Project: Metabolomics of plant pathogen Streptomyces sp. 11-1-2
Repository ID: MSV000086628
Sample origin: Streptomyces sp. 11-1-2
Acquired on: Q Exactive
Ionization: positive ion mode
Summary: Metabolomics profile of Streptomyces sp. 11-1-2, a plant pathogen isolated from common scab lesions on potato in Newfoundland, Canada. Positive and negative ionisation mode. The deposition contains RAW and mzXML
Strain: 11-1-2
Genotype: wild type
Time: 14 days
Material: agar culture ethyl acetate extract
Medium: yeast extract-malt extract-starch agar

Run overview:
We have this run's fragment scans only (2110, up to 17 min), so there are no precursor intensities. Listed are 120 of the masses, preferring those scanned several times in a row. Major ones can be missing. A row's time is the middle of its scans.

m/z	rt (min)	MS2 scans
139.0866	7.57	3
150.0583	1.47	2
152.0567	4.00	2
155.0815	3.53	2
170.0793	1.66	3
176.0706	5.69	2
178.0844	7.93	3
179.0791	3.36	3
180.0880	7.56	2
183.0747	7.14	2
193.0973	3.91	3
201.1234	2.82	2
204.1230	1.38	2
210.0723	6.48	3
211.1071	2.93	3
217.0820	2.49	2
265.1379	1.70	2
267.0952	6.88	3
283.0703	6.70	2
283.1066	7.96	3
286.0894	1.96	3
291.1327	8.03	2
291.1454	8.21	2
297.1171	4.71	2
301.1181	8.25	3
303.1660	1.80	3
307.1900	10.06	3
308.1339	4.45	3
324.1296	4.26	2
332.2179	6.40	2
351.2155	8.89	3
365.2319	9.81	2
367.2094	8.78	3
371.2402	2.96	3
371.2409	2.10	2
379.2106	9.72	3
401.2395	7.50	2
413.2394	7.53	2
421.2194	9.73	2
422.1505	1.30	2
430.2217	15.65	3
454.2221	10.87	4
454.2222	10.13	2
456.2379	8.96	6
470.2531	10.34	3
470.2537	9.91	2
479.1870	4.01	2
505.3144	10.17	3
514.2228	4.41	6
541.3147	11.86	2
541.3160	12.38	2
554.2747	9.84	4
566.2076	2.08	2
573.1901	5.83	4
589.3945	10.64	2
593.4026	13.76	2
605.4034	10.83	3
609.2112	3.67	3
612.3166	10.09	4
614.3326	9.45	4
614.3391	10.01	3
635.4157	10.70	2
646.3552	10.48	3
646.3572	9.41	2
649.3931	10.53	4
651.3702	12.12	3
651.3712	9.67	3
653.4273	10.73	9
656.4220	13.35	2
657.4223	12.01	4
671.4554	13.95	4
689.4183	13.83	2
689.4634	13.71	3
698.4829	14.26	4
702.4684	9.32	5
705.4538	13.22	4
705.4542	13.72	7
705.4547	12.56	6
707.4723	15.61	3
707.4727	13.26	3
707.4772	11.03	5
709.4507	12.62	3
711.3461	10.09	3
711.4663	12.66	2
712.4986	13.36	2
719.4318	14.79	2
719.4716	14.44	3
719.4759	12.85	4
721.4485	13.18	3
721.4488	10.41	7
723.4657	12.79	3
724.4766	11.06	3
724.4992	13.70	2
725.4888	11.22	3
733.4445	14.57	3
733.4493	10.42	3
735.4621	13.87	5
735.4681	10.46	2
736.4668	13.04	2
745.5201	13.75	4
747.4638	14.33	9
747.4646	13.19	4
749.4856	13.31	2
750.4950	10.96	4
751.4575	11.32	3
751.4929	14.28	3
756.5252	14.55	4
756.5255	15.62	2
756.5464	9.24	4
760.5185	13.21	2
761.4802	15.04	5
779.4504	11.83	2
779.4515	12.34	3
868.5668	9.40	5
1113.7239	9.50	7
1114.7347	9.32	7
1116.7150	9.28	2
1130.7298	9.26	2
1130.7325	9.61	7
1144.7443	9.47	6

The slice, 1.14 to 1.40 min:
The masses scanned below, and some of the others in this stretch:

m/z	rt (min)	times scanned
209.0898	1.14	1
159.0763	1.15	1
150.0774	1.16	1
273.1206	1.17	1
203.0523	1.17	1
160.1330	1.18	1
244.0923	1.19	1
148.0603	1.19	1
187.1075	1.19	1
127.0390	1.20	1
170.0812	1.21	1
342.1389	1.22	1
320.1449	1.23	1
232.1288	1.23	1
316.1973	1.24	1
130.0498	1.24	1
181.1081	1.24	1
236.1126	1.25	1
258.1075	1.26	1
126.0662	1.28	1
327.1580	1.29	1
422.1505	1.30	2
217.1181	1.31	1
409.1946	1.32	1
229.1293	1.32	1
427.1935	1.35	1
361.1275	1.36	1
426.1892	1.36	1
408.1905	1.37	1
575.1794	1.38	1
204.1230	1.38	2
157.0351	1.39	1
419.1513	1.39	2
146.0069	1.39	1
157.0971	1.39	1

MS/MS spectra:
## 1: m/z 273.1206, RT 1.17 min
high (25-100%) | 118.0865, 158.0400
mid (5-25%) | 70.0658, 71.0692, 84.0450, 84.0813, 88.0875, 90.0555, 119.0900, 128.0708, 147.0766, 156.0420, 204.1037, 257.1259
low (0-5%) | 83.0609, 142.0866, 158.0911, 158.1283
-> Low-mass fragments fit 147.0766 C5H11N2O3+, 128.0708 C6H10NO2+, 118.0865 C5H12NO2+, 90.0555 C3H8NO2+, 88.0875 C3H10N3+, 84.0813 C5H10N+, 84.0450 C4H6NO+. Formula: undetermined. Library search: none.

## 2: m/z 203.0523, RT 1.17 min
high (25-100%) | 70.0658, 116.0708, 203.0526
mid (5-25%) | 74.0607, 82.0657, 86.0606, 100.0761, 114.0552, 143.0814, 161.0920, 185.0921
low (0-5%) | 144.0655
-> Formula: undetermined. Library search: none.

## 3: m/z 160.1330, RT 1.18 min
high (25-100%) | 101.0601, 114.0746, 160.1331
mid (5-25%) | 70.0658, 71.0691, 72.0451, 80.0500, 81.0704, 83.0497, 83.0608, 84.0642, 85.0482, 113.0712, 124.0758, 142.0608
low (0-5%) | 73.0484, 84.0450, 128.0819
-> Best ion formula, uncertain: C8H18NO2+.

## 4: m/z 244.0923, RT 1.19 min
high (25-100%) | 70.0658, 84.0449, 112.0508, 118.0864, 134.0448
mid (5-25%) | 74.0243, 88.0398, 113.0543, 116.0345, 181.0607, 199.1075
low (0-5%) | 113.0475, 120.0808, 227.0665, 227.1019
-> Best ion formula, uncertain: C9H14N3O5+. (p = 0.69).
Peaks:
m/z 227.0665 C9H11N2O5+
m/z 181.0607 C8H9N2O3+
m/z 134.0448 C4H8NO4+
m/z 120.0808 C8H10N+
m/z 118.0864 C5H12NO2+
m/z 116.0345 C4H6NO3+
m/z 112.0508 C4H6N3O+
m/z 88.0398 C3H6NO2+
m/z 84.0449 C4H6NO+
m/z 74.0243 C2H4NO2+
m/z 70.0658 C4H8N+

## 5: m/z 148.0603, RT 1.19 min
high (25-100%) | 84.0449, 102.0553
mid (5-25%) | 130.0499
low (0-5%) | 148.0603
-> [M+H]+ of C5H9NO4: glutamic acid, NC(CCC(=O)O)C(=O)O. (p = 0.94). Class: Carboxylic acids and derivatives.
Peaks:
m/z 148.0603 C5H10NO4+ precursor
m/z 130.0499 C5H8NO3+
m/z 102.0553 C4H8NO2+
m/z 84.0449 C4H6NO+
Possible structures for C5H9NO4 [M+H]+ (probability):
glutamic acid, NC(CCC(=O)O)C(=O)O: 94%
other: 6%

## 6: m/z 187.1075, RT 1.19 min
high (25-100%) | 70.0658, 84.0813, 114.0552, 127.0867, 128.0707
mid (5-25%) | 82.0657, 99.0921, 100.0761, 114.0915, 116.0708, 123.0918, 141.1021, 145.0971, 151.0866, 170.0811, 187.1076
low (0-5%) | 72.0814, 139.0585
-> Ion formula C8H15N2O3+; adduct and structure open. (p = 0.99).
Peaks:
m/z 187.1076 C8H15N2O3+ precursor
m/z 170.0811 C8H12NO3+
m/z 151.0866 C8H11N2O+
m/z 145.0971 C6H13N2O2+
m/z 141.1021 C7H13N2O+
m/z 128.0707 C6H10NO2+
m/z 127.0867 C6H11N2O+
m/z 123.0918 C7H11N2+
m/z 116.0708 C5H10NO2+
m/z 114.0915 C6H12NO+
m/z 114.0552 C5H8NO2+
m/z 100.0761 C5H10NO+
m/z 99.0921 C5H11N2+
m/z 84.0813 C5H10N+
m/z 82.0657 C5H8N+
m/z 72.0814 C4H10N+
m/z 70.0658 C4H8N+

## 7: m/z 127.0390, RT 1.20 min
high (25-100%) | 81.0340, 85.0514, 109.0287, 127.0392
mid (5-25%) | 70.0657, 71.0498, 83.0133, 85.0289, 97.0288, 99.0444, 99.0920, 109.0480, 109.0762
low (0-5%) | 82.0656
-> Ion formula C6H7O3+; adduct and structure open. (p = 1.00).
Peaks:
m/z 127.0392 C6H7O3+ precursor
m/z 109.0287 C6H5O2+
m/z 99.0444 C5H7O2+
m/z 97.0288 C5H5O2+
m/z 85.0289 C4H5O2+
m/z 83.0133 C4H3O2+
m/z 81.0340 C5H5O+
m/z 71.0498 C4H7O+

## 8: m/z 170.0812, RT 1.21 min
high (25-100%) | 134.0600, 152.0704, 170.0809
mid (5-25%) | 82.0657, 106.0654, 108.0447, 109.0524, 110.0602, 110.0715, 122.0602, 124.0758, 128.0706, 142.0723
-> Ion formula C8H12NO3+; adduct and structure open. (p = 0.99).
Peaks:
m/z 170.0809 C8H12NO3+ precursor
m/z 152.0704 C8H10NO2+
m/z 134.0600 C8H8NO+
m/z 128.0706 C6H10NO2+
m/z 124.0758 C7H10NO+
m/z 122.0602 C7H8NO+
m/z 110.0602 C6H8NO+
m/z 108.0447 C6H6NO+
m/z 106.0654 C7H8N+
m/z 82.0657 C5H8N+

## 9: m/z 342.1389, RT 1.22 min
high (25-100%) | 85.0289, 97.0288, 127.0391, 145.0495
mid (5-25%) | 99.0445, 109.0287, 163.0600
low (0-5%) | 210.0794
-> C12H24NO10+; most likely C12H20O10 as [M+NH4]+. No structure assigned. (p = 1.00).
Peaks:
m/z 163.0600 C6H11O5+
m/z 145.0495 C6H9O4+
m/z 127.0391 C6H7O3+
m/z 109.0287 C6H5O2+
m/z 99.0445 C5H7O2+
m/z 97.0288 C5H5O2+
m/z 85.0289 C4H5O2+
Possible structures for C12H20O10 [M+NH4]+ (probability):
bis-fructose 2',1:2,1'-dianhydride, OCC1OC2(COC3(CO2)OC(CO)C(O)C3O)C(O)C1O: 11%
OCC1OC(O)C(O)C(O)C1OC1OC2COC(C2O)C1O: 10%
OCC1OC2OCC3(OCC(O)C(O)C3O)OC2C(O)C1O: 10%
OCC1OC2OC3C(OC(CO)C(O)C3O)OC2C(O)C1O: 10%
OCC1OC2OCC3(OC(CO)C(O)C3O)OC2C(O)C1O: 9%
other: 50%

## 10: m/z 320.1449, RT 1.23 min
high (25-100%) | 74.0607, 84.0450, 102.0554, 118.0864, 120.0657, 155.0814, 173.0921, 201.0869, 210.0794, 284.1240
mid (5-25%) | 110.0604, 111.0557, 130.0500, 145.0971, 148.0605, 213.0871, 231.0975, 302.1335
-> C12H22N3O7+; most likely C12H21N3O7 as [M+H]+. No structure assigned. (p = 0.99).
Peaks:
m/z 284.1240 C12H18N3O5+
m/z 231.0975 C9H15N2O5+
m/z 213.0871 C9H13N2O4+
m/z 201.0869 C8H13N2O4+
m/z 173.0921 C7H13N2O3+
m/z 155.0814 C7H11N2O2+
m/z 148.0605 C5H10NO4+
m/z 145.0971 C6H13N2O2+
m/z 130.0500 C5H8NO3+
m/z 120.0657 C4H10NO3+
m/z 118.0864 C5H12NO2+
m/z 111.0557 C5H7N2O+
m/z 110.0604 C6H8NO+
m/z 102.0554 C4H8NO2+
m/z 84.0450 C4H6NO+
m/z 74.0607 C3H8NO+
Possible structures for C12H21N3O7 [M+H]+ (probability):
Glu-Ala-Thr, CC(NC(=O)C(N)CCC(=O)O)C(=O)NC(C(=O)O)C(C)O: 19%
Ala-Glu-Thr, CC(N)C(=O)NC(CCC(=O)O)C(=O)NC(C(=O)O)C(C)O: 4%
other: 77%

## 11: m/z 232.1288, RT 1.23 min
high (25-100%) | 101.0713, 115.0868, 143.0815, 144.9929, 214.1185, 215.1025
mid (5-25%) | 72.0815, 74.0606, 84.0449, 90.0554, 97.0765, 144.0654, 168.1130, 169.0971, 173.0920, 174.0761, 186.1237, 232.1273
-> C9H18N3O4+; most likely C9H17N3O4 as [M+H]+. No structure assigned. (p = 0.97). Class: Carboxylic acids and derivatives.
Peaks:
m/z 232.1273 C9H18N3O4+ precursor
m/z 215.1025 C9H15N2O4+
m/z 214.1185 C9H16N3O3+
m/z 186.1237 C8H16N3O2+
m/z 174.0761 C7H12NO4+
m/z 173.0920 C7H13N2O3+
m/z 169.0971 C8H13N2O2+
m/z 168.1130 C8H14N3O+
m/z 144.0654 C6H10NO3+
m/z 143.0815 C6H11N2O2+
m/z 115.0868 C5H11N2O+
m/z 101.0713 C4H9N2O+
m/z 97.0765 C5H9N2+
m/z 90.0554 C3H8NO2+
m/z 84.0449 C4H6NO+
m/z 74.0606 C3H8NO+
m/z 72.0815 C4H10N+

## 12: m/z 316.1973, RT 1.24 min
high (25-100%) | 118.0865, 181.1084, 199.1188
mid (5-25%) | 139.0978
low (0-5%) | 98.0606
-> Low-mass fragments fit 139.0978 C6H11N4+. Ranked ion formulas (unconfirmed): C13H26N5O4+ 0.09. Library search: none.

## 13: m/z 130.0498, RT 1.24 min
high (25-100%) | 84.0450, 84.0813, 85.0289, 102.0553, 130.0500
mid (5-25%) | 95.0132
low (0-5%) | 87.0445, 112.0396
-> Comes out with scan 5, and together they fit one molecule, C5H9NO4, as [M+H]+ there and [M+H-H2O]+ here. So this ion is probably C5H8NO3+.
Peaks:
m/z 130.0500 C5H8NO3+ precursor
m/z 112.0396 C5H6NO2+
m/z 102.0553 C4H8NO2+
m/z 95.0132 C5H3O2+
m/z 87.0445 C4H7O2+
m/z 85.0289 C4H5O2+
m/z 84.0450 C4H6NO+

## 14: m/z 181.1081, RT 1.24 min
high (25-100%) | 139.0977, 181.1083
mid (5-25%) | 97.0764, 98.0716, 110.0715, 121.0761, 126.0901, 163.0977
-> Ion formula C8H13N4O+; adduct and structure open. (p = 1.00).
Peaks:
m/z 181.1083 C8H13N4O+ precursor
m/z 163.0977 C8H11N4+
m/z 139.0977 C6H11N4+
m/z 121.0761 C7H9N2+
m/z 110.0715 C5H8N3+
m/z 98.0716 C4H8N3+
m/z 97.0764 C5H9N2+

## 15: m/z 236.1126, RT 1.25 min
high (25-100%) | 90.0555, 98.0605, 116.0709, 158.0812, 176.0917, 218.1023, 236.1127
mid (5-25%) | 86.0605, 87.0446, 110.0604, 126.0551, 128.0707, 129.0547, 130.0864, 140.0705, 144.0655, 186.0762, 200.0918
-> C9H18NO6+; most likely C9H17NO6 as [M+H]+. No structure assigned. (p = 0.99). Class: Carboxylic acids and derivatives.
Peaks:
m/z 236.1127 C9H18NO6+ precursor
m/z 218.1023 C9H16NO5+
m/z 200.0918 C9H14NO4+
m/z 186.0762 C8H12NO4+
m/z 176.0917 C7H14NO4+
m/z 158.0812 C7H12NO3+
m/z 144.0655 C6H10NO3+
m/z 140.0705 C7H10NO2+
m/z 130.0864 C6H12NO2+
m/z 129.0547 C6H9O3+
m/z 128.0707 C6H10NO2+
m/z 126.0551 C6H8NO2+
m/z 116.0709 C5H10NO2+
m/z 110.0604 C6H8NO+
m/z 98.0605 C5H8NO+
m/z 90.0555 C3H8NO2+
m/z 87.0446 C4H7O2+
m/z 86.0605 C4H8NO+

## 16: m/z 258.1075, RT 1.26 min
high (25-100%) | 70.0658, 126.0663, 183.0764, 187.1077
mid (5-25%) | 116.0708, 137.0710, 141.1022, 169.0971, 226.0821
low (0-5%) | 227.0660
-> Losses from the precursor: C2H5NO2 to 183.0764, C5H8O4 to 126.0663. Low-mass fragments fit 169.0971 C8H13N2O2+, 141.1022 C7H13N2O+, 137.0710 C7H9N2O+, 126.0663 C5H8N3O+, 116.0708 C5H10NO2+. Formula: undetermined. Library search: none.

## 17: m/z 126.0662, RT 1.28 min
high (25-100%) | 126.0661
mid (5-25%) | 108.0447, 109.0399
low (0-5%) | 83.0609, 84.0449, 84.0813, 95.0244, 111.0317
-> C5H8N3O+; most likely C5H7N3O as [M+H]+. No structure assigned. (p = 0.98). Class: Diazines.
Peaks:
m/z 126.0661 C5H8N3O+ precursor
m/z 109.0399 C5H5N2O+
m/z 95.0244 C4H3N2O+
m/z 84.0449 C4H6NO+
m/z 83.0609 C4H7N2+
Possible structures for C5H7N3O [M+H]+ (probability):
3-Methylcytosine, Cn1c(N)ccnc1=O: 12%
other: 88%

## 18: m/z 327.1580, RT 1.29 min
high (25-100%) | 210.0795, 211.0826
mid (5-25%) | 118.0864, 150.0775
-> Low-mass fragments fit 150.0775 C6H8N5+, 118.0864 C5H12NO2+. Formula: undetermined. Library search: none.

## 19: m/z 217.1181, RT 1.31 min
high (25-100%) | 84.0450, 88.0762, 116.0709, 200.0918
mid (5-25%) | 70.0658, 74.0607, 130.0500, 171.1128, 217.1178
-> Ion formula C9H17N2O4+; adduct and structure open. (p = 1.00). Class: Carboxylic acids and derivatives.
Peaks:
m/z 217.1178 C9H17N2O4+ precursor
m/z 200.0918 C9H14NO4+
m/z 171.1128 C8H15N2O2+
m/z 130.0500 C5H8NO3+
m/z 116.0709 C5H10NO2+
m/z 88.0762 C4H10NO+
m/z 84.0450 C4H6NO+
m/z 74.0607 C3H8NO+
m/z 70.0658 C4H8N+

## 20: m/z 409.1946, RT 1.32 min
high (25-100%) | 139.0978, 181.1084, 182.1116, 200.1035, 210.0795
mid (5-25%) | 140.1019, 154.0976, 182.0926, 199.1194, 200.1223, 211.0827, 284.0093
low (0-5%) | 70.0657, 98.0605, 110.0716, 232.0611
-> Low-mass fragments fit 154.0976 C7H12N3O+, 139.0978 C6H11N4+. Formula: undetermined. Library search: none.

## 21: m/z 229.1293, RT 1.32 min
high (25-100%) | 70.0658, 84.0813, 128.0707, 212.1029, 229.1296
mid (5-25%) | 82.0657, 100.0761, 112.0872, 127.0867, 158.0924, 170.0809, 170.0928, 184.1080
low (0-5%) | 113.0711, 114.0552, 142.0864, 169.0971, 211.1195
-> C9H17N4O3+; most likely C9H16N4O3 as [M+H]+. No structure assigned. (p = 0.77).
Peaks:
m/z 229.1296 C9H17N4O3+ precursor
m/z 212.1029 C9H14N3O3+
m/z 211.1195 C9H15N4O2+
m/z 184.1080 C8H14N3O2+
m/z 170.0928 C7H12N3O2+
m/z 170.0809 C8H12NO3+
m/z 169.0971 C8H13N2O2+
m/z 158.0924 C6H12N3O2+
m/z 142.0864 C7H12NO2+
m/z 128.0707 C6H10NO2+
m/z 127.0867 C6H11N2O+
m/z 114.0552 C5H8NO2+
m/z 113.0711 C5H9N2O+
m/z 112.0872 C5H10N3+
m/z 100.0761 C5H10NO+
m/z 84.0813 C5H10N+
m/z 82.0657 C5H8N+
m/z 70.0658 C4H8N+

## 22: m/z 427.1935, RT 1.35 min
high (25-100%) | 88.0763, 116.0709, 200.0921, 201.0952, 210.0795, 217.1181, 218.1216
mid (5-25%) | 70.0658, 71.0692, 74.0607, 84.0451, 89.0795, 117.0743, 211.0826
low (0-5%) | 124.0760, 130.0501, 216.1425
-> Low-mass fragments fit 116.0709 C5H10NO2+, 88.0763 C4H10NO+. Formula: undetermined. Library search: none.

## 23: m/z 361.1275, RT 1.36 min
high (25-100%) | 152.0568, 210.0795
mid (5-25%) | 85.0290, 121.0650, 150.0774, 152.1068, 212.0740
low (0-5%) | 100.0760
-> Low-mass fragments fit 152.1068 C9H14NO+, 150.0774 C6H8N5+, 121.0650 C8H9O+, 85.0290 C4H5O2+. Formula: undetermined. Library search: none.

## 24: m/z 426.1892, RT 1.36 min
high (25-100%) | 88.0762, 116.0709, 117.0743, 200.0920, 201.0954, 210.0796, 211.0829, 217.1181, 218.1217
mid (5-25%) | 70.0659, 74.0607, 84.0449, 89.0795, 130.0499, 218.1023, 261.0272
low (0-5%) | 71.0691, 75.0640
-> Low-mass fragments fit 130.0499 C5H8NO3+, 116.0709 C5H10NO2+, 88.0762 C4H10NO+, 84.0449 C4H6NO+. Formula: undetermined. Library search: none.

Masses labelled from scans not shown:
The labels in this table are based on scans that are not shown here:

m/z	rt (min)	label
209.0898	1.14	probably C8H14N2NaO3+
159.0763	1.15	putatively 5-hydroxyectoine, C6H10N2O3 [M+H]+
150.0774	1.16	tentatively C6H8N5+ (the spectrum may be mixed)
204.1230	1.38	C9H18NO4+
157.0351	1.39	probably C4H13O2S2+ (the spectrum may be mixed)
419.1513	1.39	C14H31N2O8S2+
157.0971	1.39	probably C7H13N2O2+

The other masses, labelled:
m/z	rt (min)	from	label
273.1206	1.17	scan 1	unassigned
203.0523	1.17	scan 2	unassigned
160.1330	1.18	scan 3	tentatively C8H18NO2+
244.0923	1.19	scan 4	tentatively C9H14N3O5+
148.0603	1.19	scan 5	glutamic acid, C5H9NO4 [M+H]+
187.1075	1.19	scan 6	C8H15N2O3+
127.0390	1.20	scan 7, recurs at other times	C6H7O3+ (perhaps background, or a peak's tail)
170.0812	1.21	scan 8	C8H12NO3+
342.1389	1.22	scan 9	probably C12H20O10 [M+NH4]+
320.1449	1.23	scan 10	probably C12H21N3O7 [M+H]+
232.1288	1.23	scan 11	probably C9H17N3O4 [M+H]+
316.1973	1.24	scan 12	unassigned
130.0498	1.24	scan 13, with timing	probably [M+H-H2O]+ of the molecule that gives 148.0603 (glutamic acid)
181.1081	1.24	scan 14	C8H13N4O+
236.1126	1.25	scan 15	probably C9H17NO6 [M+H]+
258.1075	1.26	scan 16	unassigned
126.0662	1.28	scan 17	probably C5H7N3O [M+H]+
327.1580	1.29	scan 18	unassigned
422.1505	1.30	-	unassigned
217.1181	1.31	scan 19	C9H17N2O4+
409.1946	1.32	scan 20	unassigned
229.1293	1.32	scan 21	probably C9H16N4O3 [M+H]+
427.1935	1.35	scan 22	unassigned
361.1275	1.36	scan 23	unassigned
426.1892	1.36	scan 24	unassigned
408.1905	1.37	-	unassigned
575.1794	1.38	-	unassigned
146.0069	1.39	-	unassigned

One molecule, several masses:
- At 1.19 min, 2 masses probably come from one molecule, glutamic acid (C5H9NO4): 148.0603 [M+H]+ and 130.0498 [M+H-H2O]+.